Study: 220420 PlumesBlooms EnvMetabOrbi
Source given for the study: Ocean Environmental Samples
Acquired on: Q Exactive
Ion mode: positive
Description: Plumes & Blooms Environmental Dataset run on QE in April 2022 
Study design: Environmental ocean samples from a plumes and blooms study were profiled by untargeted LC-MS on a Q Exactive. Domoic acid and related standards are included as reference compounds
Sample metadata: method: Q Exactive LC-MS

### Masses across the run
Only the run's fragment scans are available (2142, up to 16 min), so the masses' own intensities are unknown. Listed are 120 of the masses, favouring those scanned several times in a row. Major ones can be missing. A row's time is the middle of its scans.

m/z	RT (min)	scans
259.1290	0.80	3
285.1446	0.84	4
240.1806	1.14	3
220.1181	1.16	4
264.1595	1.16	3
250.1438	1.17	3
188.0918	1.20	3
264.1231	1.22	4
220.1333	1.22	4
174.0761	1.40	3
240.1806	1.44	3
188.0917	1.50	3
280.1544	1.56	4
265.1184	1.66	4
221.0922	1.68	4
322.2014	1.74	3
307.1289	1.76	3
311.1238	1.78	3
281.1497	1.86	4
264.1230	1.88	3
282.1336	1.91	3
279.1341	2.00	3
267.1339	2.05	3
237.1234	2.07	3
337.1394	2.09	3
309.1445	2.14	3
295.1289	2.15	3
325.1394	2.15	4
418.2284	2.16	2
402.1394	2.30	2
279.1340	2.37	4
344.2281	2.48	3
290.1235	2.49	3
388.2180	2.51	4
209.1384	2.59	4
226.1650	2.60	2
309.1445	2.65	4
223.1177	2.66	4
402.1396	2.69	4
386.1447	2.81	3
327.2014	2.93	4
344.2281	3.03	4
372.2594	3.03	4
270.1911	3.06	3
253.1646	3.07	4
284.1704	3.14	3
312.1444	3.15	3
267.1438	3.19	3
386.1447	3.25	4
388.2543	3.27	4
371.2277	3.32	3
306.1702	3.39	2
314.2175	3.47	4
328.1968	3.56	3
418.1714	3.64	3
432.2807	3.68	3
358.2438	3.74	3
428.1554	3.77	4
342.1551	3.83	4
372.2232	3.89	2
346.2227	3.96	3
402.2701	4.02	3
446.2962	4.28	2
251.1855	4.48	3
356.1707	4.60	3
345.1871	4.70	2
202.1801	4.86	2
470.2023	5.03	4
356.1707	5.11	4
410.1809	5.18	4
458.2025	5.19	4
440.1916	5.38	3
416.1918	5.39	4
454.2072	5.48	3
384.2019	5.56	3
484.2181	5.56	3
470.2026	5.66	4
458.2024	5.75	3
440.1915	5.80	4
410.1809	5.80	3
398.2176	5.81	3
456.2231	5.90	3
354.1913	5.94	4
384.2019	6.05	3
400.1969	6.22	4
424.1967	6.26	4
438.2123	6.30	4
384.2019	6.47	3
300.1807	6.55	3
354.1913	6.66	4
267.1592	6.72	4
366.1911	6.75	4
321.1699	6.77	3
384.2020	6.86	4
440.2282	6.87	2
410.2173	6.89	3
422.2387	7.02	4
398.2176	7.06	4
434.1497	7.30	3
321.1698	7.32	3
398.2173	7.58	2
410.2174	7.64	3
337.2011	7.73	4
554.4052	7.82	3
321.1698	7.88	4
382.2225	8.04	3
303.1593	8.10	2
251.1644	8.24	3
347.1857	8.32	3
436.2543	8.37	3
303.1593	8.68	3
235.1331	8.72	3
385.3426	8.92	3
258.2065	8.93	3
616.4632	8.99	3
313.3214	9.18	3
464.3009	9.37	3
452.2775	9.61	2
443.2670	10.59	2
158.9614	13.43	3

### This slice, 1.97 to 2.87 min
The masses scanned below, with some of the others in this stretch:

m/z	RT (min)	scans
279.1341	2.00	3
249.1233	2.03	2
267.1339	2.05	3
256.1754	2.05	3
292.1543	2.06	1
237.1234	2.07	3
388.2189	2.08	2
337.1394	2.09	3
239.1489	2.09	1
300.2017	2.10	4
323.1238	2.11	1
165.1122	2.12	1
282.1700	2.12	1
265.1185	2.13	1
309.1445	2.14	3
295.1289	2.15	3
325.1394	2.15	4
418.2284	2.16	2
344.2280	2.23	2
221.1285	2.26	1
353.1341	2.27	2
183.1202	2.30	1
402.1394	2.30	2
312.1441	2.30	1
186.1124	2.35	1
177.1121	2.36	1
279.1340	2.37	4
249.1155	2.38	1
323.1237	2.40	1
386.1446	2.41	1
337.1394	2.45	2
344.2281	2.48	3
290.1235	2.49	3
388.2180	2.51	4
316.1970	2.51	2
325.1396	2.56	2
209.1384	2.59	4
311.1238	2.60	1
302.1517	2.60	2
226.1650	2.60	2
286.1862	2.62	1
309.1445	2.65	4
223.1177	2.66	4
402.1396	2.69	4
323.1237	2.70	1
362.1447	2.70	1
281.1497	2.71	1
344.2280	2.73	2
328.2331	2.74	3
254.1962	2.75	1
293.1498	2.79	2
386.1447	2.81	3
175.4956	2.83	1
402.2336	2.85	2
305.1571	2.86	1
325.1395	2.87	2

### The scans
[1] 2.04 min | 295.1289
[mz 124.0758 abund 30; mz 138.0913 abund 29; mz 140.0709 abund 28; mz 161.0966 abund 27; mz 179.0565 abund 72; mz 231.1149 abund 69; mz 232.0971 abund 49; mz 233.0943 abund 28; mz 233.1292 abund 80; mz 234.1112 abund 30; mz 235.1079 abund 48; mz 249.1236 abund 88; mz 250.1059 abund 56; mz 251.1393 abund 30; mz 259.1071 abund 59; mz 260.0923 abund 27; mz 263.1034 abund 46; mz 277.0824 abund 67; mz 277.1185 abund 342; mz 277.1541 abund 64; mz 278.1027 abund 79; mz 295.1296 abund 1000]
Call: Ion formula C14H19N2O5+; adduct and structure open.
Annotated peaks:
- m/z 124.0758 C7H10NO+
- m/z 138.0913 C8H12NO+
- m/z 140.0709 C7H10NO2+
- m/z 161.0966 C11H13O+
- m/z 232.0971 C13H14NO3+ loss of CH5NO2
- m/z 233.1292 C13H17N2O2+ loss of CH2O3
- m/z 235.1079 C12H15N2O3+ loss of C2H4O2
- m/z 249.1236 C13H17N2O3+ loss of CH2O2
- m/z 251.1393 C13H19N2O3+ loss of CO2
- m/z 259.1071 C14H15N2O3+ loss of 2 H2O
- m/z 260.0923 C14H14NO4+ loss of H2O + NH3
- m/z 263.1034 C13H15N2O4+ loss of CH4O
- m/z 277.1185 C14H17N2O4+ loss of H2O
- m/z 278.1027 C14H16NO5+ loss of NH3
- m/z 295.1296 C14H19N2O5+ (precursor)

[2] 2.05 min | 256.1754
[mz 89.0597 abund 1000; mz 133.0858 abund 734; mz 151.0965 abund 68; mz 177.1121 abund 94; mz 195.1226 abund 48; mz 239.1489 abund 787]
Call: Best structure, with high confidence: pentaethylene glycol, OCCOCCOCCOCCOCCO (C10H22O6, [M+NH4]+). Class: Organooxygen compounds.
Annotated peaks:
- m/z 89.0597 C4H9O2+
- m/z 133.0858 C6H13O3+
- m/z 151.0965 C6H15O4+
- m/z 177.1121 C8H17O4+
- m/z 195.1226 C8H19O5+ loss of C2H7NO
- m/z 239.1489 C10H23O6+ loss of NH3
Candidates for C10H22O6 [M+NH4]+, with the chance of each:
- pentaethylene glycol, OCCOCCOCCOCCOCCO (91%)
- something else (9%)

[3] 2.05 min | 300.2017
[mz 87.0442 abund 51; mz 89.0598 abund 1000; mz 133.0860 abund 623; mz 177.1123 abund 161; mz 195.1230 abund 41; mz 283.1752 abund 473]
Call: Best structure, with high confidence: Hexaethylene glycol, OCCOCCOCCOCCOCCOCCO (C12H26O7, [M+NH4]+).
Annotated peaks:
- m/z 87.0442 C4H7O2+
- m/z 89.0598 C4H9O2+
- m/z 133.0860 C6H13O3+
- m/z 195.1230 C8H19O5+
- m/z 283.1752 C12H27O7+ loss of NH3
Candidates for C12H26O7 [M+NH4]+, with the chance of each:
- Hexaethylene glycol, OCCOCCOCCOCCOCCOCCO (95%)
- something else (5%)

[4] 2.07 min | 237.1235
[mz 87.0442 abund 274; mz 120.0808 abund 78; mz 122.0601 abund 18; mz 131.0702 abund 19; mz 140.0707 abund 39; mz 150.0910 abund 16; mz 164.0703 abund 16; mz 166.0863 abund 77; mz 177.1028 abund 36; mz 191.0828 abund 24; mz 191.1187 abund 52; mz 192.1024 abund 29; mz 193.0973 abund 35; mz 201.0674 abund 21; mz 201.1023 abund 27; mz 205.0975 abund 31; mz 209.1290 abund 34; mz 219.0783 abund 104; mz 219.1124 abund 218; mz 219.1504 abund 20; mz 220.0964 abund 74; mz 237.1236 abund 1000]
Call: Ion formula C12H17N2O3+; adduct and structure open.
Annotated peaks:
- m/z 87.0442 C4H7O2+
- m/z 120.0808 C8H10N+
- m/z 122.0601 C7H8NO+
- m/z 131.0702 C6H11O3+
- m/z 140.0707 C7H10NO2+ loss of C5H7NO
- m/z 150.0910 C9H12NO+ loss of C3H5NO2
- m/z 164.0703 C9H10NO2+ loss of C3H7NO
- m/z 166.0863 C9H12NO2+ loss of C3H5NO
- m/z 177.1028 C10H13N2O+ loss of C2H4O2
- m/z 191.1187 C11H15N2O+ loss of CH2O2
- m/z 192.1024 C11H14NO2+ loss of CH3NO
- m/z 193.0973 C10H13N2O2+ loss of C2H4O
- m/z 201.1023 C12H13N2O+ loss of 2 H2O
- m/z 205.0975 C11H13N2O2+ loss of CH4O
- m/z 209.1290 C11H17N2O2+ loss of CO
- m/z 219.1124 C12H15N2O2+ loss of H2O
- m/z 220.0964 C12H14NO3+ loss of NH3
- m/z 237.1236 C12H17N2O3+ (precursor)

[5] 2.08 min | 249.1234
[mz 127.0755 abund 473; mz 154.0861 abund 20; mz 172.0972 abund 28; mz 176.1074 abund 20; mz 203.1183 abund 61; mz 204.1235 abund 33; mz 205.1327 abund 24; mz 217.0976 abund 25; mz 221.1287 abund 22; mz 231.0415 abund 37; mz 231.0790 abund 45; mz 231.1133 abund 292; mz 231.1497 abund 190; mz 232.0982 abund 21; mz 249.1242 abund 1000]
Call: Ion formula C13H17N2O3+; adduct and structure open.
Annotated peaks:
- m/z 127.0755 C7H11O2+
- m/z 154.0861 C8H12NO2+ loss of C5H5NO
- m/z 172.0972 C8H14NO3+ loss of C5H3N
- m/z 176.1074 C11H14NO+ loss of C2H3NO2
- m/z 203.1183 C12H15N2O+ loss of CH2O2
- m/z 217.0976 C12H13N2O2+ loss of CH4O
- m/z 221.1287 C12H17N2O2+ loss of CO
- m/z 231.1133 C13H15N2O2+ loss of H2O
- m/z 249.1242 C13H17N2O3+ (precursor)

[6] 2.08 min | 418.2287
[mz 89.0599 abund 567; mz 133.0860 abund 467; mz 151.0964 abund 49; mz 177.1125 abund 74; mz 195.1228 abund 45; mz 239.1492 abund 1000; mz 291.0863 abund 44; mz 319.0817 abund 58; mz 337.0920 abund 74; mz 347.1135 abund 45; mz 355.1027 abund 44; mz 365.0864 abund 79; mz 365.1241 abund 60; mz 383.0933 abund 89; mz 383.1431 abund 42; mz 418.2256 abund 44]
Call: Likely formula C16H32O11 ([M+NH4]+, ion C16H36NO11+). Class: Organooxygen compounds.
Annotated peaks:
- m/z 89.0599 C4H9O2+
- m/z 133.0860 C6H13O3+
- m/z 151.0964 C6H15O4+
- m/z 177.1125 C8H17O4+
- m/z 195.1228 C8H19O5+
- m/z 239.1492 C10H23O6+
- m/z 418.2256 C16H36NO11+ (precursor)
Candidates for C16H32O11 [M+NH4]+, with the chance of each:
- OCCOCCOCCOCCOCCOC1OC(CO)C(O)C(O)C1O (in silico) (20%)
- something else (80%)

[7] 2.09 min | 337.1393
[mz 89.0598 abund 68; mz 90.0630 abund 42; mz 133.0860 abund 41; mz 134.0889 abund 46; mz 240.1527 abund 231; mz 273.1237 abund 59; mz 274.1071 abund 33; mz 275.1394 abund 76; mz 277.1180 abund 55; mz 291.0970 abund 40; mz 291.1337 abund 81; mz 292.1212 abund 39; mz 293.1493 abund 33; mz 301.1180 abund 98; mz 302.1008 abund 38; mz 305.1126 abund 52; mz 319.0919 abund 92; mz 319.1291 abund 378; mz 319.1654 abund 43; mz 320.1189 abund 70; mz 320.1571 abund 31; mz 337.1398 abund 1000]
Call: Ion formula C16H21N2O6+; adduct and structure open.
Annotated peaks:
- m/z 89.0598 C4H9O2+
- m/z 133.0860 C6H13O3+
- m/z 273.1237 C15H17N2O3+ loss of CH2O2 + H2O
- m/z 274.1071 C15H16NO4+ loss of CH5NO2
- m/z 275.1394 C15H19N2O3+ loss of CH2O3
- m/z 277.1180 C14H17N2O4+ loss of C2H4O2
- m/z 291.0970 C14H15N2O5+ loss of C2H6O
- m/z 291.1337 C15H19N2O4+ loss of CH2O2
- m/z 293.1493 C15H21N2O4+ loss of CO2
- m/z 301.1180 C16H17N2O4+ loss of 2 H2O
- m/z 305.1126 C15H17N2O5+ loss of CH4O
- m/z 319.1291 C16H19N2O5+ loss of H2O
- m/z 337.1398 C16H21N2O6+ (precursor)

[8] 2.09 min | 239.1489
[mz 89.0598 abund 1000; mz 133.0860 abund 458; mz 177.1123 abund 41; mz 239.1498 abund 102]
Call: Ion formula C10H23O6+; adduct and structure open. Class: Organooxygen compounds. May be an in-source fragment.
Annotated peaks:
- m/z 89.0598 C4H9O2+
- m/z 133.0860 C6H13O3+
- m/z 177.1123 C8H17O4+ loss of C2H6O2
- m/z 239.1498 C10H23O6+ (precursor)

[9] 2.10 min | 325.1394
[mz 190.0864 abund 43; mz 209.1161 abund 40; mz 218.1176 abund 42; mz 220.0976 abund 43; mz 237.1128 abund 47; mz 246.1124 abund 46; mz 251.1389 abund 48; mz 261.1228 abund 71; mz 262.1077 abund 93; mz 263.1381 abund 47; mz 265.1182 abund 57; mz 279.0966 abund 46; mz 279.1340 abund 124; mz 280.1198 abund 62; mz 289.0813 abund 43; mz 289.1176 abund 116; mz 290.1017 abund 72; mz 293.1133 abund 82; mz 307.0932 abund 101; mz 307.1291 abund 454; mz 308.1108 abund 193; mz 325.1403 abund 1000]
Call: Ion formula C15H21N2O6+; adduct and structure open.
Annotated peaks:
- m/z 190.0864 C11H12NO2+
- m/z 218.1176 C13H16NO2+
- m/z 220.0976 C12H14NO3+
- m/z 237.1128 C13H17O4+ loss of C2H4N2O2
- m/z 246.1124 C14H16NO3+ loss of CH5NO3
- m/z 251.1389 C13H19N2O3+ loss of C2H2O3
- m/z 261.1228 C14H17N2O3+ loss of CH2O2 + H2O
- m/z 262.1077 C14H16NO4+ loss of CH5NO2
- m/z 265.1182 C13H17N2O4+ loss of C2H4O2
- m/z 279.1340 C14H19N2O4+ loss of CH2O2
- m/z 289.1176 C15H17N2O4+ loss of 2 H2O
- m/z 290.1017 C15H16NO5+ loss of H2O + NH3
- m/z 293.1133 C14H17N2O5+ loss of CH4O
- m/z 307.1291 C15H19N2O5+ loss of H2O
- m/z 325.1403 C15H21N2O6+ (precursor)

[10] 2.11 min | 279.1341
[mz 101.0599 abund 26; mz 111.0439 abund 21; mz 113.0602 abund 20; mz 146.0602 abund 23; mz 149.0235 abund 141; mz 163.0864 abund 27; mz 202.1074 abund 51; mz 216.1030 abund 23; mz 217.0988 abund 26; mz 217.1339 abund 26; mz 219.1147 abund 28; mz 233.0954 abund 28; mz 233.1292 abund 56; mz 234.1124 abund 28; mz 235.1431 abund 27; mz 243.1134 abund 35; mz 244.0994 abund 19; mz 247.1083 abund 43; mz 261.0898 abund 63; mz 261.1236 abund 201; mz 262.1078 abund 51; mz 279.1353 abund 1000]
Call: Ion formula C14H19N2O4+; adduct and structure open.
Annotated peaks:
- m/z 101.0599 C5H9O2+
- m/z 111.0439 C6H7O2+
- m/z 113.0602 C6H9O2+
- m/z 146.0602 C9H8NO+
- m/z 149.0235 C8H5O3+
- m/z 163.0864 C9H11N2O+
- m/z 202.1074 C9H16NO4+ loss of C5H3N
- m/z 216.1030 C13H14NO2+ loss of CH5NO2
- m/z 217.1339 C13H17N2O+ loss of CH2O3
- m/z 233.1292 C13H17N2O2+ loss of CH2O2
- m/z 234.1124 C13H16NO3+ loss of CH3NO
- m/z 243.1134 C14H15N2O2+ loss of 2 H2O
- m/z 247.1083 C13H15N2O3+ loss of CH4O
- m/z 261.1236 C14H17N2O3+ loss of H2O
- m/z 262.1078 C14H16NO4+ loss of NH3
- m/z 279.1353 C14H19N2O4+ (precursor)

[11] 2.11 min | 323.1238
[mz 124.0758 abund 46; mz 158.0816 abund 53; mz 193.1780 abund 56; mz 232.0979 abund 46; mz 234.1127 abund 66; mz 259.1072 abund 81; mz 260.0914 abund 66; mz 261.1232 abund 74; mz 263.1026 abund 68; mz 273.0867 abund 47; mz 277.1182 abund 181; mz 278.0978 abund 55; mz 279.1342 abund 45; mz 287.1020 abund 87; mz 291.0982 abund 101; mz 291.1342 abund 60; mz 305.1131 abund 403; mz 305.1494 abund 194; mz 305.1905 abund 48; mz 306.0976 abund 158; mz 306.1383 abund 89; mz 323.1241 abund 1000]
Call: Ion formula C15H19N2O6+; adduct and structure open.
Annotated peaks:
- m/z 124.0758 C7H10NO+
- m/z 158.0816 C7H12NO3+
- m/z 232.0979 C13H14NO3+ loss of C2H5NO3
- m/z 234.1127 C13H16NO3+ loss of C2H3NO3
- m/z 259.1072 C14H15N2O3+ loss of CH2O2 + H2O
- m/z 260.0914 C14H14NO4+ loss of CH5NO2
- m/z 261.1232 C14H17N2O3+ loss of CH2O3
- m/z 263.1026 C13H15N2O4+ loss of C2H4O2
- m/z 273.0867 C14H13N2O4+
- m/z 277.1182 C14H17N2O4+ loss of CH2O2
- m/z 279.1342 C14H19N2O4+ loss of CO2
- m/z 287.1020 C15H15N2O4+ loss of 2 H2O
- m/z 291.0982 C14H15N2O5+ loss of CH4O
- m/z 305.1131 C15H17N2O5+ loss of H2O
- m/z 306.0976 C15H16NO6+ loss of NH3
- m/z 323.1241 C15H19N2O6+ (precursor)

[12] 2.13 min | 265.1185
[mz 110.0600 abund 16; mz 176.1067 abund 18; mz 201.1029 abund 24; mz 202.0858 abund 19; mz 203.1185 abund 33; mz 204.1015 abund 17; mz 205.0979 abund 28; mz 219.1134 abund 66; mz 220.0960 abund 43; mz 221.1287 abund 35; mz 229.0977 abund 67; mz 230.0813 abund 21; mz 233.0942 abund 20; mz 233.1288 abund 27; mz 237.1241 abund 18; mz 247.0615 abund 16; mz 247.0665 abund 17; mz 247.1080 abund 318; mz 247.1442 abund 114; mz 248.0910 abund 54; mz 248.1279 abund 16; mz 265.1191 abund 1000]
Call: Ion formula C13H17N2O4+; adduct and structure open.
Annotated peaks:
- m/z 110.0600 C6H8NO+
- m/z 176.1067 C11H14NO+ loss of C2H3NO3
- m/z 201.1029 C12H13N2O+ loss of CH2O2 + H2O
- m/z 202.0858 C12H12NO2+ loss of CH5NO2
- m/z 203.1185 C12H15N2O+ loss of CH2O3
- m/z 204.1015 C12H14NO2+ loss of CH3NO2
- m/z 205.0979 C11H13N2O2+ loss of C2H4O2
- m/z 219.1134 C12H15N2O2+ loss of CH2O2
- m/z 221.1287 C12H17N2O2+ loss of CO2
- m/z 229.0977 C13H13N2O2+ loss of 2 H2O
- m/z 230.0813 C13H12NO3+ loss of H2O + NH3
- m/z 237.1241 C12H17N2O3+ loss of CO
- m/z 247.1080 C13H15N2O3+ loss of H2O
- m/z 248.0910 C13H14NO4+ loss of NH3
- m/z 265.1191 C13H17N2O4+ (precursor)

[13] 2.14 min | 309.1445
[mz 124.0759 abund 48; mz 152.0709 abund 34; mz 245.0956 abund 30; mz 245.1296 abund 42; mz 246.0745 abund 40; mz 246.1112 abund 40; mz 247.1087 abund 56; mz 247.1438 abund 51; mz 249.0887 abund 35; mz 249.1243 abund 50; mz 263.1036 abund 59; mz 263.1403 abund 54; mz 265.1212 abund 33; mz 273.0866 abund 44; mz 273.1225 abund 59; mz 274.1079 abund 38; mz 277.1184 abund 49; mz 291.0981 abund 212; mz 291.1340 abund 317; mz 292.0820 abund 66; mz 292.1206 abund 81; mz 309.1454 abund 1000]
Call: Ion formula C15H21N2O5+; adduct and structure open.
Annotated peaks:
- m/z 124.0759 C7H10NO+
- m/z 152.0709 C8H10NO2+
- m/z 245.1296 C14H17N2O2+ loss of CH2O2 + H2O
- m/z 247.1087 C13H15N2O3+ loss of C2H6O2
- m/z 247.1438 C14H19N2O2+ loss of CH2O3
- m/z 249.1243 C13H17N2O3+ loss of C2H4O2
- m/z 263.1036 C13H15N2O4+ loss of C2H6O
- m/z 274.1079 C15H16NO4+ loss of H2O + NH3
- m/z 277.1184 C14H17N2O4+ loss of CH4O
- m/z 291.1340 C15H19N2O4+ loss of H2O
- m/z 309.1454 C15H21N2O5+ (precursor)

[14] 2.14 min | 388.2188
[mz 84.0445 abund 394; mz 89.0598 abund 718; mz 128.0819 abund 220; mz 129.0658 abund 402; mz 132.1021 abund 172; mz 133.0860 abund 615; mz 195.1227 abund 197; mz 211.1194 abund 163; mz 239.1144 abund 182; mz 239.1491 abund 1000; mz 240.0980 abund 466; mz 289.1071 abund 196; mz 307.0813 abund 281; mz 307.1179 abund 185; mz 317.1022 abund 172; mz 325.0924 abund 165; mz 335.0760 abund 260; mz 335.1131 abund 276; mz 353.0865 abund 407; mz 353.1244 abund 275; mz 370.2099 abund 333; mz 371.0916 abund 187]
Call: Likely formula C16H29N5O6 ([M+H]+, ion C16H30N5O6+).
Annotated peaks:
- m/z 84.0445 C4H6NO+
- m/z 89.0598 C4H9O2+
- m/z 128.0819 C5H10N3O+
- m/z 129.0658 C5H9N2O2+
- m/z 132.1021 C6H14NO2+
- m/z 133.0860 C6H13O3+
- m/z 195.1227 C8H19O5+
- m/z 211.1194 C9H15N4O2+
- m/z 239.1144 C10H15N4O3+
- m/z 239.1491 C10H23O6+
- m/z 240.0980 C10H14N3O4+
- m/z 370.2099 C16H28N5O5+ loss of H2O

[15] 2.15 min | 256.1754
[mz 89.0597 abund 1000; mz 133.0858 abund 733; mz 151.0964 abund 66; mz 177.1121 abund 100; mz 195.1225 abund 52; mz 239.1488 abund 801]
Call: Best structure, with high confidence: pentaethylene glycol, OCCOCCOCCOCCOCCO (C10H22O6, [M+NH4]+). Class: Organooxygen compounds.
Annotated peaks:
- m/z 89.0597 C4H9O2+
- m/z 133.0858 C6H13O3+
- m/z 151.0964 C6H15O4+
- m/z 177.1121 C8H17O4+
- m/z 195.1225 C8H19O5+ loss of C2H7NO
- m/z 239.1488 C10H23O6+ loss of NH3
Candidates for C10H22O6 [M+NH4]+, with the chance of each:
- pentaethylene glycol, OCCOCCOCCOCCOCCO (91%)
- something else (9%)

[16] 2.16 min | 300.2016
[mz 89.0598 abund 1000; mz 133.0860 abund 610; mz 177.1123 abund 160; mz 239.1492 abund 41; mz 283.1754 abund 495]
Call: Best structure, with high confidence: Hexaethylene glycol, OCCOCCOCCOCCOCCOCCO (C12H26O7, [M+NH4]+). Class: Organooxygen compounds.
Annotated peaks:
- m/z 89.0598 C4H9O2+
- m/z 133.0860 C6H13O3+
- m/z 239.1492 C10H23O6+ loss of C2H7NO
- m/z 283.1754 C12H27O7+ loss of NH3
Candidates for C12H26O7 [M+NH4]+, with the chance of each:
- Hexaethylene glycol, OCCOCCOCCOCCOCCOCCO (95%)
- something else (5%)

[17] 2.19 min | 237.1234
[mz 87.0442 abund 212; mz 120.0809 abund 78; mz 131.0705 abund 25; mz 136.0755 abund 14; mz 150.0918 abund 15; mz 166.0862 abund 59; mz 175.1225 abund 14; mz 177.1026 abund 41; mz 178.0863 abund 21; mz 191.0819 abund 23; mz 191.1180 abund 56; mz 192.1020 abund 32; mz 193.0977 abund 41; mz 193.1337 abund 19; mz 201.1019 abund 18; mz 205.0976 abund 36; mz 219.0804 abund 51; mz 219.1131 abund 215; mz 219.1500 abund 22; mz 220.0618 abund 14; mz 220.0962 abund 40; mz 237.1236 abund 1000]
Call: Ion formula C12H17N2O3+; adduct and structure open.
Annotated peaks:
- m/z 87.0442 C4H7O2+
- m/z 120.0809 C8H10N+
- m/z 131.0705 C6H11O3+
- m/z 136.0755 C8H10NO+
- m/z 150.0918 C9H12NO+ loss of C3H5NO2
- m/z 166.0862 C9H12NO2+ loss of C3H5NO
- m/z 175.1225 C11H15N2+ loss of CH2O3
- m/z 177.1026 C10H13N2O+ loss of C2H4O2
- m/z 178.0863 C10H12NO2+ loss of C2H5NO
- m/z 191.0819 C10H11N2O2+ loss of C2H6O
- m/z 191.1180 C11H15N2O+ loss of CH2O2
- m/z 192.1020 C11H14NO2+ loss of CH3NO
- m/z 193.0977 C10H13N2O2+ loss of C2H4O
- m/z 193.1337 C11H17N2O+ loss of CO2
- m/z 201.1019 C12H13N2O+ loss of 2 H2O
- m/z 205.0976 C11H13N2O2+ loss of CH4O
- m/z 219.1131 C12H15N2O2+ loss of H2O
- m/z 220.0962 C12H14NO3+ loss of NH3
- m/z 237.1236 C12H17N2O3+ (precursor)

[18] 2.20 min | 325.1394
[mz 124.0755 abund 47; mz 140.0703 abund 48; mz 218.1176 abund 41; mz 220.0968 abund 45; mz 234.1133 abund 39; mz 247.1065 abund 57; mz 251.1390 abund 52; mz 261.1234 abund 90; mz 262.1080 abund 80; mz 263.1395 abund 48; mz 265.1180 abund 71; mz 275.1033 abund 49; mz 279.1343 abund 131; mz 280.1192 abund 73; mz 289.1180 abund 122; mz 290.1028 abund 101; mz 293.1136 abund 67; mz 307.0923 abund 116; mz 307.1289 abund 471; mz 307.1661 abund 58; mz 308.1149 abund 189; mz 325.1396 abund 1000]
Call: Ion formula C15H21N2O6+; adduct and structure open.
Annotated peaks:
- m/z 124.0755 C7H10NO+
- m/z 140.0703 C7H10NO2+
- m/z 218.1176 C13H16NO2+
- m/z 220.0968 C12H14NO3+
- m/z 234.1133 C13H16NO3+ loss of C2H5NO3
- m/z 251.1390 C13H19N2O3+ loss of C2H2O3
- m/z 261.1234 C14H17N2O3+ loss of CH2O2 + H2O
- m/z 262.1080 C14H16NO4+ loss of CH5NO2
- m/z 263.1395 C14H19N2O3+ loss of CH2O3
- m/z 265.1180 C13H17N2O4+ loss of C2H4O2
- m/z 275.1033 C14H15N2O4+
- m/z 279.1343 C14H19N2O4+ loss of CH2O2
- m/z 280.1192 C14H18NO5+ loss of CH3NO
- m/z 289.1180 C15H17N2O4+ loss of 2 H2O
- m/z 290.1028 C15H16NO5+ loss of H2O + NH3
- m/z 293.1136 C14H17N2O5+ loss of CH4O
- m/z 307.1289 C15H19N2O5+ loss of H2O
- m/z 325.1396 C15H21N2O6+ (precursor)

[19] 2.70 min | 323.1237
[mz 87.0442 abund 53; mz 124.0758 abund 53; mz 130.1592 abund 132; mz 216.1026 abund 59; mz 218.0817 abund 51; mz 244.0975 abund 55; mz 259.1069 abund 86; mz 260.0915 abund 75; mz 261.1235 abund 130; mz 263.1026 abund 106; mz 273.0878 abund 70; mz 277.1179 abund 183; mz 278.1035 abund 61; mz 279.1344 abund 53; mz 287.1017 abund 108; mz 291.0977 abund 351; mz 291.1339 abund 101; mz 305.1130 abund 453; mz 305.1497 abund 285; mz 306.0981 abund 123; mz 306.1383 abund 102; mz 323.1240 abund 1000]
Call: Ion formula C15H19N2O6+; adduct and structure open.
Annotated peaks:
- m/z 87.0442 C4H7O2+
- m/z 124.0758 C7H10NO+
- m/z 216.1026 C13H14NO2+
- m/z 218.0817 C12H12NO3+
- m/z 244.0975 C14H14NO3+ loss of CH5NO3
- m/z 260.0915 C14H14NO4+ loss of CH5NO2
- m/z 261.1235 C14H17N2O3+ loss of CH2O3
- m/z 263.1026 C13H15N2O4+ loss of C2H4O2
- m/z 273.0878 C14H13N2O4+
- m/z 277.1179 C14H17N2O4+ loss of CH2O2
- m/z 278.1035 C14H16NO5+ loss of CH3NO
- m/z 279.1344 C14H19N2O4+ loss of CO2
- m/z 291.0977 C14H15N2O5+ loss of CH4O
- m/z 305.1130 C15H17N2O5+ loss of H2O
- m/z 306.0981 C15H16NO6+ loss of NH3
- m/z 323.1240 C15H19N2O6+ (precursor)

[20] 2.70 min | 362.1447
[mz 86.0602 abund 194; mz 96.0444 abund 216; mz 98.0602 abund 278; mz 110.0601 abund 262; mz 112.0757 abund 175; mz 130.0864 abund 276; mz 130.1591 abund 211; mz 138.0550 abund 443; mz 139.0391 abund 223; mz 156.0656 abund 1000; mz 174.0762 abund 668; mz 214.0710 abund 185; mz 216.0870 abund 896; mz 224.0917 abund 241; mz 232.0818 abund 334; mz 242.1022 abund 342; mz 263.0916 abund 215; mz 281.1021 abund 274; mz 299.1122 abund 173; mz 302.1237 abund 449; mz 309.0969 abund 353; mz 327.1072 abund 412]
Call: Ion formula C15H24NO9+; adduct and structure open.
Annotated peaks:
- m/z 86.0602 C4H8NO+
- m/z 96.0444 C5H6NO+
- m/z 98.0602 C5H8NO+
- m/z 110.0601 C6H8NO+
- m/z 112.0757 C6H10NO+
- m/z 130.0864 C6H12NO2+
- m/z 130.1591 C8H20N+
- m/z 138.0550 C7H8NO2+
- m/z 139.0391 C7H7O3+
- m/z 156.0656 C7H10NO3+
- m/z 174.0762 C7H12NO4+
- m/z 214.0710 C9H12NO5+
- m/z 216.0870 C9H14NO5+
- m/z 224.0917 C11H14NO4+
- m/z 232.0818 C9H14NO6+
- m/z 242.1022 C11H16NO5+
- m/z 263.0916 C14H15O5+
- m/z 281.1021 C14H17O6+
- m/z 299.1122 C14H19O7+ loss of CH5NO2
- m/z 302.1237 C13H20NO7+ loss of C2H4O2
- m/z 309.0969 C15H17O7+ loss of 2 H2O + NH3
- m/z 327.1072 C15H19O8+ loss of H2O + NH3

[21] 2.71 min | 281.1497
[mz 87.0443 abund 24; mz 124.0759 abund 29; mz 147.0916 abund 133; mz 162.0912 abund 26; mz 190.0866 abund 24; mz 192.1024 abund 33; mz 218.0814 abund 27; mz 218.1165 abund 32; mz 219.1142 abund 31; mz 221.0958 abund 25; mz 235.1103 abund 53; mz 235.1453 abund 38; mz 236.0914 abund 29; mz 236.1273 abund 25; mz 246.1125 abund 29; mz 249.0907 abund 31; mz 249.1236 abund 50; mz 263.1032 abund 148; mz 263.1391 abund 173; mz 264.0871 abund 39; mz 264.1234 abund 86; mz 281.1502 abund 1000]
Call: Ion formula C14H21N2O4+; adduct and structure open.
Annotated peaks:
- m/z 87.0443 C4H7O2+
- m/z 124.0759 C7H10NO+
- m/z 147.0916 C9H11N2+
- m/z 162.0912 C10H12NO+
- m/z 190.0866 C11H12NO2+ loss of C3H9NO2
- m/z 192.1024 C11H14NO2+ loss of C3H7NO2
- m/z 218.0814 C12H12NO3+
- m/z 236.0914 C12H14NO4+ loss of C2H7N
- m/z 246.1125 C14H16NO3+ loss of H2O + NH3
- m/z 249.1236 C13H17N2O3+ loss of CH4O
- m/z 263.1391 C14H19N2O3+ loss of H2O
- m/z 264.1234 C14H18NO4+ loss of NH3
- m/z 281.1502 C14H21N2O4+ (precursor)

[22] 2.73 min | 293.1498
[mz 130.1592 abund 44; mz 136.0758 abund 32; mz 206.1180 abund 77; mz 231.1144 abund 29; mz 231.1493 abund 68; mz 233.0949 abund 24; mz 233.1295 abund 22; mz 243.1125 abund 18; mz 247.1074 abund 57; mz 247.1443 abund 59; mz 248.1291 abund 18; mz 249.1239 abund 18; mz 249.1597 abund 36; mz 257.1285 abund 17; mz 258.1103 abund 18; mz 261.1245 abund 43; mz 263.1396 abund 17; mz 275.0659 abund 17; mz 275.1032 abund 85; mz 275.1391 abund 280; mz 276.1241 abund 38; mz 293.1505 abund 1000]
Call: Ion formula C15H21N2O4+; adduct and structure open.
Annotated peaks:
- m/z 136.0758 C8H10NO+
- m/z 206.1180 C12H16NO2+ loss of C3H5NO2
- m/z 231.1493 C14H19N2O+ loss of CH2O3
- m/z 233.1295 C13H17N2O2+ loss of C2H4O2
- m/z 243.1125 C14H15N2O2+
- m/z 247.1074 C13H15N2O3+ loss of C2H6O
- m/z 247.1443 C14H19N2O2+ loss of CH2O2
- m/z 248.1291 C14H18NO3+ loss of CH3NO
- m/z 249.1239 C13H17N2O3+ loss of C2H4O
- m/z 249.1597 C14H21N2O2+ loss of CO2
- m/z 257.1285 C15H17N2O2+ loss of 2 H2O
- m/z 261.1245 C14H17N2O3+ loss of CH4O
- m/z 263.1396 C14H19N2O3+ loss of CH2O
- m/z 275.1391 C15H19N2O3+ loss of H2O
- m/z 276.1241 C15H18NO4+ loss of NH3
- m/z 293.1505 C15H21N2O4+ (precursor)

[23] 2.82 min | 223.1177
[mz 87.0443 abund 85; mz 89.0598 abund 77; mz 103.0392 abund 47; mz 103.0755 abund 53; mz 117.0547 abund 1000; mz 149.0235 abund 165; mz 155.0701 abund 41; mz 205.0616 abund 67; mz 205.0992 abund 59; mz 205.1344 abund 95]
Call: Likely formula C9H18O6 ([M+H]+, ion C9H19O6+).
Annotated peaks:
- m/z 87.0443 C4H7O2+
- m/z 89.0598 C4H9O2+
- m/z 103.0392 C4H7O3+
- m/z 103.0755 C5H11O2+
- m/z 117.0547 C5H9O3+
- m/z 155.0701 C8H11O3+

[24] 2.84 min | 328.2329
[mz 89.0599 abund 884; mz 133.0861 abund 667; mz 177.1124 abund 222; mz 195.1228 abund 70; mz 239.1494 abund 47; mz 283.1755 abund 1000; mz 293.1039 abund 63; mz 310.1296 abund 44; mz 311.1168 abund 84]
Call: Likely formula C14H30O7 ([M+NH4]+, ion C14H34NO7+). Class: Organooxygen compounds.
Annotated peaks:
- m/z 89.0599 C4H9O2+
- m/z 133.0861 C6H13O3+
- m/z 177.1124 C8H17O4+
- m/z 195.1228 C8H19O5+
- m/z 239.1494 C10H23O6+ loss of C4H11NO
- m/z 283.1755 C12H27O7+ loss of C2H7N

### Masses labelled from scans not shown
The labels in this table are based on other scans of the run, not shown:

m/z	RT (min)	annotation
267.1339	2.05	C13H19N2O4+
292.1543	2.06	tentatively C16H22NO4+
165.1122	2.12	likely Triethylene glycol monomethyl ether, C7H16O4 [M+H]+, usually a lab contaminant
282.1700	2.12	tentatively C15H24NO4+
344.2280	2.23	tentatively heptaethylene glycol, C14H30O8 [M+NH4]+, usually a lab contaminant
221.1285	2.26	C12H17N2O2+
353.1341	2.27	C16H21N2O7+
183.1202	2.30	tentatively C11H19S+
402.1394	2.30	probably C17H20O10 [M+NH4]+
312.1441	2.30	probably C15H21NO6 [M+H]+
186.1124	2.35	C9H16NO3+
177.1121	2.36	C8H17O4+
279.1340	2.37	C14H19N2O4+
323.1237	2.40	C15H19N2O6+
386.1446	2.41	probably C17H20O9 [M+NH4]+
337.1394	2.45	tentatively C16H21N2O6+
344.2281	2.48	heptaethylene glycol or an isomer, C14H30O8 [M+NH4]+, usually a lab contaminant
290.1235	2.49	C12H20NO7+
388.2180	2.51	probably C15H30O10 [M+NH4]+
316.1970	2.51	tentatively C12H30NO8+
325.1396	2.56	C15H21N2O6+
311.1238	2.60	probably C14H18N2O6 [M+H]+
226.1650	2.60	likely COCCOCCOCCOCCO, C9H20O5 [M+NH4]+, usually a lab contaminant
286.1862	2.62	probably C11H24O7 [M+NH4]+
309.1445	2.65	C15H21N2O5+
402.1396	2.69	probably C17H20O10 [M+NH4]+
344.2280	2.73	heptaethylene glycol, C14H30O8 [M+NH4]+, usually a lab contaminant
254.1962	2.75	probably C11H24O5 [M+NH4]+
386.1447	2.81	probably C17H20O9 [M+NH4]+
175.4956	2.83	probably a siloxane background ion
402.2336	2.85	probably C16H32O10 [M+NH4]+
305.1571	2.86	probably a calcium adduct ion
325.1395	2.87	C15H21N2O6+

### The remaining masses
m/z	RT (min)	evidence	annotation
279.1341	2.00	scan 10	C14H19N2O4+
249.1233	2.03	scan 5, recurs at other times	C13H17N2O3+ (perhaps background, or a peak's tail)
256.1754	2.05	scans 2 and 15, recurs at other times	pentaethylene glycol, C10H22O6 [M+NH4]+, usually a lab contaminant (perhaps background, or a peak's tail)
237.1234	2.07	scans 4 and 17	C12H17N2O3+
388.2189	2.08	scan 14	probably C16H29N5O6 [M+H]+
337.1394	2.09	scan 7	C16H21N2O6+
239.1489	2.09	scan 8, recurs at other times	C10H23O6+ (perhaps background, or a peak's tail)
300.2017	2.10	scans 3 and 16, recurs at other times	Hexaethylene glycol, C12H26O7 [M+NH4]+, usually a lab contaminant (perhaps background, or a peak's tail)
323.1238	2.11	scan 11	C15H19N2O6+
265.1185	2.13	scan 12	C13H17N2O4+
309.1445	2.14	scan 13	C15H21N2O5+
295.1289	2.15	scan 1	C14H19N2O5+
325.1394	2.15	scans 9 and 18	C15H21N2O6+
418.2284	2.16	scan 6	probably C16H32O11 [M+NH4]+
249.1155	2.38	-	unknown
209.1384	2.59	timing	probably [M+H]+ of the molecule that gives 226.1650 (likely COCCOCCOCCOCCO), usually a lab contaminant
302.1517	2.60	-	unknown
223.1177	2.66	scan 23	probably C9H18O6 [M+H]+
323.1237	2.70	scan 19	C15H19N2O6+
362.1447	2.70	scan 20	C15H24NO9+
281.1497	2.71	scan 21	C14H21N2O4+
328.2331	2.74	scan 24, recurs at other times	probably C14H30O7 [M+NH4]+ (perhaps background, or a peak's tail)
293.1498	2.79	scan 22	C15H21N2O4+

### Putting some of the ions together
- At 2.60 min, 2 masses probably come from one molecule, likely COCCOCCOCCOCCO (C9H20O5), usually a lab contaminant: 226.1650 [M+NH4]+ and 209.1384 [M+H]+.